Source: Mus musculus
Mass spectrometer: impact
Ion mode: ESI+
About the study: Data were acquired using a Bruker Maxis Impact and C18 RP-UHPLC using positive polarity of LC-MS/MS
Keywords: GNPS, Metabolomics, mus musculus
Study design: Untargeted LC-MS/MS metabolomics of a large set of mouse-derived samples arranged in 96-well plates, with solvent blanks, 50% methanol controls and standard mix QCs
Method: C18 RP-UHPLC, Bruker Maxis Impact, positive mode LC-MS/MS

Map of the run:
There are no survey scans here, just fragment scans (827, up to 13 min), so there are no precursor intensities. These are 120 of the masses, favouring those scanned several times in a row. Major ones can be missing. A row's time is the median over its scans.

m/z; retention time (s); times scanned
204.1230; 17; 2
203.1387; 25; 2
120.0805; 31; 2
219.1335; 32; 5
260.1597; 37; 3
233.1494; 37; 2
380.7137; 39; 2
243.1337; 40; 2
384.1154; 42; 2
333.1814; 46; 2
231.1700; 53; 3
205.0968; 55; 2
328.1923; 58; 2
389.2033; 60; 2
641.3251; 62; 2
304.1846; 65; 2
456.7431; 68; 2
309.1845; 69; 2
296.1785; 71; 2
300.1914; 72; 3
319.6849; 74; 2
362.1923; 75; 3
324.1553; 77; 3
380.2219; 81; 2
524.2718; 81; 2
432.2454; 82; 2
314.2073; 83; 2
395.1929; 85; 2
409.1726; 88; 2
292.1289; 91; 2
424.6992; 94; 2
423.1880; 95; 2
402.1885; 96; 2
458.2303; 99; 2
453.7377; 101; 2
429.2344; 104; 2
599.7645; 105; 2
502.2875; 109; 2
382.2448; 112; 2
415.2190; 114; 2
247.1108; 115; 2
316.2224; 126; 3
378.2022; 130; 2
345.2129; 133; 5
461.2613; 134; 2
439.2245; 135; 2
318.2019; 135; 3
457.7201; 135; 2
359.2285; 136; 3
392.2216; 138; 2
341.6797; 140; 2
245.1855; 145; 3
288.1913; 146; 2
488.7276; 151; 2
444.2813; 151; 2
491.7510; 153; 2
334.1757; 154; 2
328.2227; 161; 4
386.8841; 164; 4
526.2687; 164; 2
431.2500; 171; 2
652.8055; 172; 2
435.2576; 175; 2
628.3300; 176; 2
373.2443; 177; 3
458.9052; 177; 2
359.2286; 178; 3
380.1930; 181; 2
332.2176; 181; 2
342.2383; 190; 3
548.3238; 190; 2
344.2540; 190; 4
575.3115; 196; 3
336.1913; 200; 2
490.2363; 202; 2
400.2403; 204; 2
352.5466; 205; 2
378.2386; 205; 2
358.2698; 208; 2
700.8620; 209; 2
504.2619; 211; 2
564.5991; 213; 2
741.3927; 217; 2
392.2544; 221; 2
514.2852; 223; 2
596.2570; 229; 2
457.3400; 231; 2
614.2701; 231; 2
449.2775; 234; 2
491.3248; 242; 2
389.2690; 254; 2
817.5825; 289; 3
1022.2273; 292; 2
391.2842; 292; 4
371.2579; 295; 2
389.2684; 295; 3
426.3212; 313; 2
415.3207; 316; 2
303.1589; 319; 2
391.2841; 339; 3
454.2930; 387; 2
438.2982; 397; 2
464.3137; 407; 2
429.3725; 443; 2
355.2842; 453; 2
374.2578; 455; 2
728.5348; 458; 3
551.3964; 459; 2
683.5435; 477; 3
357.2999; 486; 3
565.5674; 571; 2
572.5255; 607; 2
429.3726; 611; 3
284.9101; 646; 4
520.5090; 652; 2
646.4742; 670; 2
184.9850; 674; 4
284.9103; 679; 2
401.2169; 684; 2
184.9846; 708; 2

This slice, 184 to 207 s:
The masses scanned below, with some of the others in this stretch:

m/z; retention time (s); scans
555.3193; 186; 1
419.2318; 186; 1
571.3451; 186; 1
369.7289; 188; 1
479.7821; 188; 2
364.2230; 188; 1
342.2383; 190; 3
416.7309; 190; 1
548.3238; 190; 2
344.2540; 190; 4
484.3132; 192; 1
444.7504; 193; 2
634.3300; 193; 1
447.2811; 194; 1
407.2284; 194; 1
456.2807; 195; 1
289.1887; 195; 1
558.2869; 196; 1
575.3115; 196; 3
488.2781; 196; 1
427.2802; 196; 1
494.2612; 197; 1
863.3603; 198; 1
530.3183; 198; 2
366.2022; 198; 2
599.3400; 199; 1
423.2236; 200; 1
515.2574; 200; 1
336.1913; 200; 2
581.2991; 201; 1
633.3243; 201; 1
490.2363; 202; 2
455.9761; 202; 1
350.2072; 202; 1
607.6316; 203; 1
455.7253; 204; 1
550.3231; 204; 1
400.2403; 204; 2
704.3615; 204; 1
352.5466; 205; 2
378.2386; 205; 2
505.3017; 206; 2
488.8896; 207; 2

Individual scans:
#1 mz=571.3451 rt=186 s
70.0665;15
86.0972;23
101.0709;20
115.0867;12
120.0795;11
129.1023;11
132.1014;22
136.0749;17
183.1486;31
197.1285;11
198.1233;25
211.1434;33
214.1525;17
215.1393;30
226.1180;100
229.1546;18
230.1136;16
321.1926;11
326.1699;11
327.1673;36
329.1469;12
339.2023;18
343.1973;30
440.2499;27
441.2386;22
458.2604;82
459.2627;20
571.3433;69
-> Likely formula C26H46N6O8 ([M+H]+, ion C26H47N6O8+). Likely class: Polypeptides.
Fragment ions: 86.0972 C5H12N+; 101.0709 C4H9N2O+; 115.0867 C5H11N2O+; 132.1014 C6H14NO2+; 136.0749 C8H10NO+; 183.1486 C10H19N2O+; 197.1285 C10H17N2O2+; 198.1233 C9H16N3O2+; 211.1434 C11H19N2O2+; 215.1393 C10H19N2O3+; 226.1180 C10H16N3O3+; 229.1546 C11H21N2O3+; 230.1136 C9H16N3O4+; 326.1699 C15H24N3O5+; 327.1673 C16H25NO6+•; 329.1469 C15H23NO7+•; 339.2023 C16H27N4O4+; 343.1973 C15H27N4O5+; 440.2499 C20H34N5O6+; 458.2604 C20H36N5O7+; 571.3433 C26H47N6O8+ precursor

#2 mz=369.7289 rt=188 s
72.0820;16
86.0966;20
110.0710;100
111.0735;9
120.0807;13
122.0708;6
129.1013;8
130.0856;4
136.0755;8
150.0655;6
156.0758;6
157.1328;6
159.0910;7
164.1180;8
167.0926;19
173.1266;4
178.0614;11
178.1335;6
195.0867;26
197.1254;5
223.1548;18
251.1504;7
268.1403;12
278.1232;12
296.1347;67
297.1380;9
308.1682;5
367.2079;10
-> Fragments with one fitting formula: 159.0910 C10H11N2+, 156.0758 C6H10N3O2+, 136.0755 C8H10NO+, 122.0708 C6H8N3+, 110.0710 C5H8N3+, 86.0966 C5H12N+. Possible markers: 110.0710 (histidine immonium), 86.0966 (leucine or isoleucine immonium). No formula scored well. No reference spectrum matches.

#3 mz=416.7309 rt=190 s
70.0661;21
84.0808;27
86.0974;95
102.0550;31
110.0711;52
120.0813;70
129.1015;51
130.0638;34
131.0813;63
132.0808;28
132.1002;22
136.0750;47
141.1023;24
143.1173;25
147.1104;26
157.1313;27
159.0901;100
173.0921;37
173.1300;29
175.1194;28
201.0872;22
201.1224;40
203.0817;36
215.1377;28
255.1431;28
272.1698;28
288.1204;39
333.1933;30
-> Fragments with one fitting formula: 141.1023 C7H13N2O+, 132.0808 C9H10N+, 131.0813 C5H11N2O2+, 110.0711 C5H8N3+, 102.0550 C4H8NO2+, 84.0808 C5H10N+. Possible markers: 110.0711 (histidine immonium), 84.0808 (lysine or pipecolate immonium). No formula scored well. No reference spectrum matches.

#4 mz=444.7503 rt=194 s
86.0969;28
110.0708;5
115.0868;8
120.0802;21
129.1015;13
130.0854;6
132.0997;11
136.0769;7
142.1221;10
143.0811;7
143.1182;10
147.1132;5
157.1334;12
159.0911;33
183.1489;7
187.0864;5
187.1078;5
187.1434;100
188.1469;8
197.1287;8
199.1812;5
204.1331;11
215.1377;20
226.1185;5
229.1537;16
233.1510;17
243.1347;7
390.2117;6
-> Fragments with one fitting formula: 159.0911 C10H11N2+, 157.1334 C8H17N2O+, 143.1182 C7H15N2O+, 143.0811 C6H11N2O2+, 115.0868 C5H11N2O+, 86.0969 C5H12N+. Possible markers: 159.0911 (tryptophan immonium), 86.0969 (leucine or isoleucine immonium). No formula scored well. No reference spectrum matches.

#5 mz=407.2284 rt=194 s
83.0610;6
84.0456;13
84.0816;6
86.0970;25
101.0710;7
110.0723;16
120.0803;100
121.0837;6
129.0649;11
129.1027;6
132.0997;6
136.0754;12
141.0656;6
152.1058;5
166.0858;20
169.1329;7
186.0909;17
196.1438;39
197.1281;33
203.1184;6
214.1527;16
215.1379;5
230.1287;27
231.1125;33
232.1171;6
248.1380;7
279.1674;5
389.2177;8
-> [M+H]+ of C20H30N4O5; a weak lead is Gln-Leu-Phe, CC(C)CC(NC(=O)C(N)CCC(N)=O)C(=O)NC(Cc1ccccc1)C(=O)O or something close to it. Likely class: Polypeptides.
Fragment ions: 83.0610 C4H7N2+; 86.0970 C5H12N+; 101.0710 C4H9N2O+; 129.0649 C5H9N2O2+; 136.0754 C8H10NO+; 141.0656 C6H9N2O2+; 152.1058 C9H14NO+; 166.0858 C9H12NO2+; 169.1329 C9H17N2O+; 186.0909 C12H12NO+; 196.1438 C10H18N3O+; 197.1281 C10H17N2O2+; 203.1184 C12H15N2O+; 215.1379 C10H19N2O3+; 230.1287 C13H16N3O+; 231.1125 C13H15N2O2+; 248.1380 C13H18N3O2+; 389.2177 C20H29N4O4+

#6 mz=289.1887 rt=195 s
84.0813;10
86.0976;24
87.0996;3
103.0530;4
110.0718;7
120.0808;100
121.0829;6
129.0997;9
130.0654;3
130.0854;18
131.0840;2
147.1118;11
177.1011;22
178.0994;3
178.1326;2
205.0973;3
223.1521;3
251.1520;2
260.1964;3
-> Fragments with one fitting formula: 147.1118 C6H15N2O2+, 84.0813 C5H10N+. No formula scored well. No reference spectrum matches.

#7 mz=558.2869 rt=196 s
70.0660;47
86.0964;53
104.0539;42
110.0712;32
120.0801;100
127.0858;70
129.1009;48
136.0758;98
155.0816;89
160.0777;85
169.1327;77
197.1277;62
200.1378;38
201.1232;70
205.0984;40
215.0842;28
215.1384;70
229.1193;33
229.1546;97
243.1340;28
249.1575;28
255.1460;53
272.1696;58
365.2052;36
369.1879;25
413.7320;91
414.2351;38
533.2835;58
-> Fragments with one fitting formula: 136.0758 C8H10NO+, 86.0964 C5H12N+. Possible markers: 136.0758 (tyrosine immonium), 86.0964 (leucine or isoleucine immonium). No formula scored well. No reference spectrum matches.

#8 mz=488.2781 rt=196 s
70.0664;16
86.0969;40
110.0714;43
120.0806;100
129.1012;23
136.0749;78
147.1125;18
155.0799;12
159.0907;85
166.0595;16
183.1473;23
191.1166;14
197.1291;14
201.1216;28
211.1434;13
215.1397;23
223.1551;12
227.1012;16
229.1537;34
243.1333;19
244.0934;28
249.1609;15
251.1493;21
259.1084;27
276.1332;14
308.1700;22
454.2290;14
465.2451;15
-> Fragments with one fitting formula: 159.0907 C10H11N2+, 147.1125 C6H15N2O2+, 86.0969 C5H12N+. Possible markers: 159.0907 (tryptophan immonium), 86.0969 (leucine or isoleucine immonium). No formula scored well. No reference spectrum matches.

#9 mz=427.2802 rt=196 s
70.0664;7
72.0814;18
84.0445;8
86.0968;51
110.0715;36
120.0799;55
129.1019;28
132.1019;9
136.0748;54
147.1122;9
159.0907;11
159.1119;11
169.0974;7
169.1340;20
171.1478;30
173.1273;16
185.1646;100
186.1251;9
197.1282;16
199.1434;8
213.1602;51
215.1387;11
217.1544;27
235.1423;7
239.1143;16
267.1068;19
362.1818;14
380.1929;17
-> Fragments with one fitting formula: 159.0907 C10H11N2+, 147.1122 C6H15N2O2+, 132.1019 C6H14NO2+, 86.0968 C5H12N+, 84.0445 C4H6NO+, 72.0814 C4H10N+. Possible markers: 86.0968 (leucine or isoleucine immonium). Formula candidates: C22H39N2O6+ 0.32. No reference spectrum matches.

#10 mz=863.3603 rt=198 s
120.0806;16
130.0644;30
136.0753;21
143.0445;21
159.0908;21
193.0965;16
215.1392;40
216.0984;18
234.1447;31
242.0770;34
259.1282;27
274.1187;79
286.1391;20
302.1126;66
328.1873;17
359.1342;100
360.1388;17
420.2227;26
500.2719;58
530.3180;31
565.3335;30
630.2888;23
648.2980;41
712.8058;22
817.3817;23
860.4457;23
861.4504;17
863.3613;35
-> Fragments with one fitting formula: 159.0908 C10H11N2+, 143.0445 C5H7N2O3+, 136.0753 C8H10NO+, 130.0644 C9H8N+. Possible markers: 159.0908 (tryptophan immonium), 136.0753 (tyrosine immonium), 130.0644 (indole methylene). No formula scored well. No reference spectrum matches.

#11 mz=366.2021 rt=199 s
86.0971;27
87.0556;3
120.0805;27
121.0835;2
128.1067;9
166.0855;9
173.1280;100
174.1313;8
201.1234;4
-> [M+H]+ of C18H27N3O5; a weak lead is Ser-Leu-Phe, CC(C)CC(NC(=O)C(N)CO)C(=O)NC(Cc1ccccc1)C(=O)O or something close to it.
Structure candidates for C18H27N3O5 [M+H]+, most likely first: Ser-Leu-Phe, CC(C)CC(NC(=O)C(N)CO)C(=O)NC(Cc1ccccc1)C(=O)O 0.26; Ser-Ile-Phe, CCC(C)C(NC(=O)C(N)CO)C(=O)NC(Cc1ccccc1)C(=O)O 0.07; something else 0.67
Fragment ions: 86.0971 C5H12N+; 128.1067 C7H14NO+; 166.0855 C9H12NO2+; 173.1280 C8H17N2O2+

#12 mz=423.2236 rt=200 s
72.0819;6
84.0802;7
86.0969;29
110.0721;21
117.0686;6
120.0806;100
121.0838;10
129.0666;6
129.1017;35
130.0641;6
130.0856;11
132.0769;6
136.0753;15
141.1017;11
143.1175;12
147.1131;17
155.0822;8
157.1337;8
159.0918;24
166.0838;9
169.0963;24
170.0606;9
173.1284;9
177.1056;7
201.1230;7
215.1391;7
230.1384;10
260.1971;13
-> Tentative composition C20H31N4O6+.
Fragment ions: 84.0802 C5H10N+; 86.0969 C5H12N+; 130.0641 C9H8N+; 130.0856 C6H12NO2+; 132.0769 C4H10N3O2+; 136.0753 C8H10NO+; 141.1017 C7H13N2O+; 143.1175 C7H15N2O+; 147.1131 C6H15N2O2+; 157.1337 C8H17N2O+; 159.0918 C10H11N2+; 169.0963 C8H13N2O2+; 170.0606 C11H8NO+; 173.1284 C8H17N2O2+; 201.1230 C9H17N2O3+; 215.1391 C10H19N2O3+; 230.1384 C11H20NO4+; 260.1971 C12H26N3O3+

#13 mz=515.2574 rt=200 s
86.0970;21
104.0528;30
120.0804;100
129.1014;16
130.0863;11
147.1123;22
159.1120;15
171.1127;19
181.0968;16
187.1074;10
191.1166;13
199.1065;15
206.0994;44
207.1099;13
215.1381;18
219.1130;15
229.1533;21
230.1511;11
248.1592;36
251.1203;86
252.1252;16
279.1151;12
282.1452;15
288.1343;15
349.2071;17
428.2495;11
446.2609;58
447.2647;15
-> Fragments with one fitting formula: 171.1127 C8H15N2O2+, 147.1123 C6H15N2O2+, 130.0863 C6H12NO2+, 86.0970 C5H12N+. Possible markers: 86.0970 (leucine or isoleucine immonium). Formula candidates: C28H39N2O5S+ 0.36. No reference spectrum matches.

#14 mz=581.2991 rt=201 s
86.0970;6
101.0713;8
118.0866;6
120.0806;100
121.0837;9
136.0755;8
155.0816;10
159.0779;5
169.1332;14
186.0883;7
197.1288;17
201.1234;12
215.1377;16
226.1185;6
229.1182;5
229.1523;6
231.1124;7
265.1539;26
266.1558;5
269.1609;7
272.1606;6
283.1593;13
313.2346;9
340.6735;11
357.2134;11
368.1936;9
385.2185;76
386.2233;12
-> Fragments with one fitting formula: 169.1332 C9H17N2O+, 155.0816 C7H11N2O2+, 136.0755 C8H10NO+, 118.0866 C5H12NO2+, 101.0713 C4H9N2O+, 86.0970 C5H12N+. No formula scored well. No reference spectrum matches.

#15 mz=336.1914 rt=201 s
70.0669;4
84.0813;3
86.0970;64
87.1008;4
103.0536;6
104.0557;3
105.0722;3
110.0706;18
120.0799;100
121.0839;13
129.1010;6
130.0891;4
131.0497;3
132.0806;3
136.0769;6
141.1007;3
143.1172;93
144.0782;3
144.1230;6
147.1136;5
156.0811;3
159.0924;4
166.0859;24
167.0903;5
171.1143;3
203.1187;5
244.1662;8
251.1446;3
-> [M+H]+ of C17H25N3O4; a weak lead is Gly-Leu-Phe, CC(C)CC(NC(=O)CN)C(=O)NC(Cc1ccccc1)C(=O)O or something close to it.
Structure candidates for C17H25N3O4 [M+H]+, most likely first: Gly-Leu-Phe, CC(C)CC(NC(=O)CN)C(=O)NC(Cc1ccccc1)C(=O)O 0.20; Leu-Gly-Phe, CC(C)CC(N)C(=O)NCC(=O)NC(Cc1ccccc1)C(=O)O 0.06; Gly-Ile-Phe, CCC(C)C(NC(=O)CN)C(=O)NC(Cc1ccccc1)C(=O)O 0.06; Gly-Phe-Leu, CC(C)CC(NC(=O)C(Cc1ccccc1)NC(=O)CN)C(=O)O 0.03; something else 0.65
Fragment ions: 86.0970 C5H12N+; 103.0536 C8H7+; 110.0706 C5H8N3+; 143.1172 C7H15N2O+; 166.0859 C9H12NO2+

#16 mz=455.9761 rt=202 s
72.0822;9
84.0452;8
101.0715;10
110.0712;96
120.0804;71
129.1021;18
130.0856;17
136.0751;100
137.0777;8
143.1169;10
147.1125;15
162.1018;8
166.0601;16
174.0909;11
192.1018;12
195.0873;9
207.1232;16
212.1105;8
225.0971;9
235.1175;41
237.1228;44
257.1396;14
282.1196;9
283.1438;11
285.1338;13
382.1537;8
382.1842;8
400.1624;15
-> Fragments with one fitting formula: 162.1018 C9H12N3+, 147.1125 C6H15N2O2+, 110.0712 C5H8N3+. Possible markers: 110.0712 (histidine immonium). No formula scored well. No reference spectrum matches.

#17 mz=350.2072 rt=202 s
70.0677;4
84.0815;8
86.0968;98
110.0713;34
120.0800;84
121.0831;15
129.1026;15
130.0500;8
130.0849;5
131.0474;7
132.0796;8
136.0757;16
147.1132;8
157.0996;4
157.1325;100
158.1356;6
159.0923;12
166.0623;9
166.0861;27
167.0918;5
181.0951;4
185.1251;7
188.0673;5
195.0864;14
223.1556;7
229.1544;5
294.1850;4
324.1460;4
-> [M+H]+ of C18H27N3O4; a weak lead is Ala-Leu-Phe, CC(C)CC(NC(=O)C(C)N)C(=O)NC(Cc1ccccc1)C(=O)O or something close to it.
Structure candidates for C18H27N3O4 [M+H]+, most likely first: Ala-Leu-Phe, CC(C)CC(NC(=O)C(C)N)C(=O)NC(Cc1ccccc1)C(=O)O 0.06; Ala-Ile-Phe, CCC(C)C(NC(=O)C(C)N)C(=O)NC(Cc1ccccc1)C(=O)O 0.05; Ala-Phe-Leu, CC(C)CC(NC(=O)C(Cc1ccccc1)NC(=O)C(C)N)C(=O)O 0.05; Leu-Ala-Phe, CC(C)CC(N)C(=O)NC(C)C(=O)NC(Cc1ccccc1)C(=O)O 0.04; something else 0.80
Fragment ions: 84.0815 C5H10N+; 86.0968 C5H12N+; 110.0713 C5H8N3+; 130.0500 C5H8NO3+; 132.0796 C9H10N+; 136.0757 C8H10NO+; 147.1132 C6H15N2O2+; 157.1325 C8H17N2O+; 159.0923 C10H11N2+; 166.0861 C9H12NO2+; 229.1544 C11H21N2O3+

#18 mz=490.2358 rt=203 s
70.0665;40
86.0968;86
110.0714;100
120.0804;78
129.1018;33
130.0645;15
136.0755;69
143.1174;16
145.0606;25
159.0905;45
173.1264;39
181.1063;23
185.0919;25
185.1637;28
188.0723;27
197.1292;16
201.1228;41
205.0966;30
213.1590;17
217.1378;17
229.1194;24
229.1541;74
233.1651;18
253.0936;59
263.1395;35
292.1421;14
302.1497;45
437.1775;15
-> Fragments with one fitting formula: 145.0606 C5H9N2O3+, 136.0755 C8H10NO+, 130.0645 C9H8N+, 86.0968 C5H12N+. Possible markers: 136.0755 (tyrosine immonium), 86.0968 (leucine or isoleucine immonium). No formula scored well. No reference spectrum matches.

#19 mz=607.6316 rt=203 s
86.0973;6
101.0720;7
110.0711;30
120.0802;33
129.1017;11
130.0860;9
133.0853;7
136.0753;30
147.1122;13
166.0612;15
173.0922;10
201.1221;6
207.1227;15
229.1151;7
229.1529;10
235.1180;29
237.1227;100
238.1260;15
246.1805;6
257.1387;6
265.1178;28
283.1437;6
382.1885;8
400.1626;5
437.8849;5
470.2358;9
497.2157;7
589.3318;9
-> Fragments with one fitting formula: 147.1122 C6H15N2O2+, 136.0753 C8H10NO+, 130.0860 C6H12NO2+, 110.0711 C5H8N3+. Possible markers: 136.0753 (tyrosine immonium), 110.0711 (histidine immonium). No formula scored well. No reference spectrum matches.

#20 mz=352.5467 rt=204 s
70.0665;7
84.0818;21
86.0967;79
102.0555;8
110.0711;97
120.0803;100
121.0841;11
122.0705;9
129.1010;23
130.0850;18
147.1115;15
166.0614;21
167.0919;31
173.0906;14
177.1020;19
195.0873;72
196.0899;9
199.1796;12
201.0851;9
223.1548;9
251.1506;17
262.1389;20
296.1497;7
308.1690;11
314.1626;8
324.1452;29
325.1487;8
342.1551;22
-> Fragments with one fitting formula: 122.0705 C6H8N3+, 110.0711 C5H8N3+, 102.0555 C4H8NO2+, 86.0967 C5H12N+. Possible markers: 110.0711 (histidine immonium), 86.0967 (leucine or isoleucine immonium). No formula scored well. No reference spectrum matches.

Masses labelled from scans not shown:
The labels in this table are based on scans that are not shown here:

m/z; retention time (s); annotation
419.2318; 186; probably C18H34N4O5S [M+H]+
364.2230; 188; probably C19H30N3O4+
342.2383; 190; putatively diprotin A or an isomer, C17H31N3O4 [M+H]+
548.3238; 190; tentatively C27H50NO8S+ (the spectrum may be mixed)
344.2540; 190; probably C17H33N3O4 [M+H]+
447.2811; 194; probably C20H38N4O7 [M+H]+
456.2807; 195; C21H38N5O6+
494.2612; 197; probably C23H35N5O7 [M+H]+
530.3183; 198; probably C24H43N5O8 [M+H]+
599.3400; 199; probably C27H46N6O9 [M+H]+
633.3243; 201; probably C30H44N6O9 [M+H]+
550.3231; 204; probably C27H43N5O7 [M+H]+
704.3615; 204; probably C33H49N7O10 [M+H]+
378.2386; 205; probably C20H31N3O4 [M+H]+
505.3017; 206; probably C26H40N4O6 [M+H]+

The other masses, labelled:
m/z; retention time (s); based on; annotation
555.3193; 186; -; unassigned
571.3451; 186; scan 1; probably C26H46N6O8 [M+H]+
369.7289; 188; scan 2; unassigned
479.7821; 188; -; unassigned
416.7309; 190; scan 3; unassigned
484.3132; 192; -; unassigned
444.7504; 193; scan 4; unassigned
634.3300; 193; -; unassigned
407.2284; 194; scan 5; tentatively Gln-Leu-Phe or an isomer, C20H30N4O5 [M+H]+
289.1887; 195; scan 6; unassigned
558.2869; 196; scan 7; unassigned
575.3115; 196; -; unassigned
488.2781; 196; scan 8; unassigned
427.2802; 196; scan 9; unassigned
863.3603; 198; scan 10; unassigned
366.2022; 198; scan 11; tentatively Ser-Leu-Phe or an isomer, C18H27N3O5 [M+H]+
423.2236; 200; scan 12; tentatively C20H31N4O6+
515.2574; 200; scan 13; unassigned
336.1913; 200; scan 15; tentatively Gly-Leu-Phe or an isomer, C17H25N3O4 [M+H]+
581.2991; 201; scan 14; unassigned
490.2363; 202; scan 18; unassigned
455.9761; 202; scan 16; unassigned
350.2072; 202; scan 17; tentatively Ala-Leu-Phe or an isomer, C18H27N3O4 [M+H]+
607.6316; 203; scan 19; unassigned
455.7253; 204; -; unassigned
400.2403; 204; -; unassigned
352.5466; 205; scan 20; unassigned
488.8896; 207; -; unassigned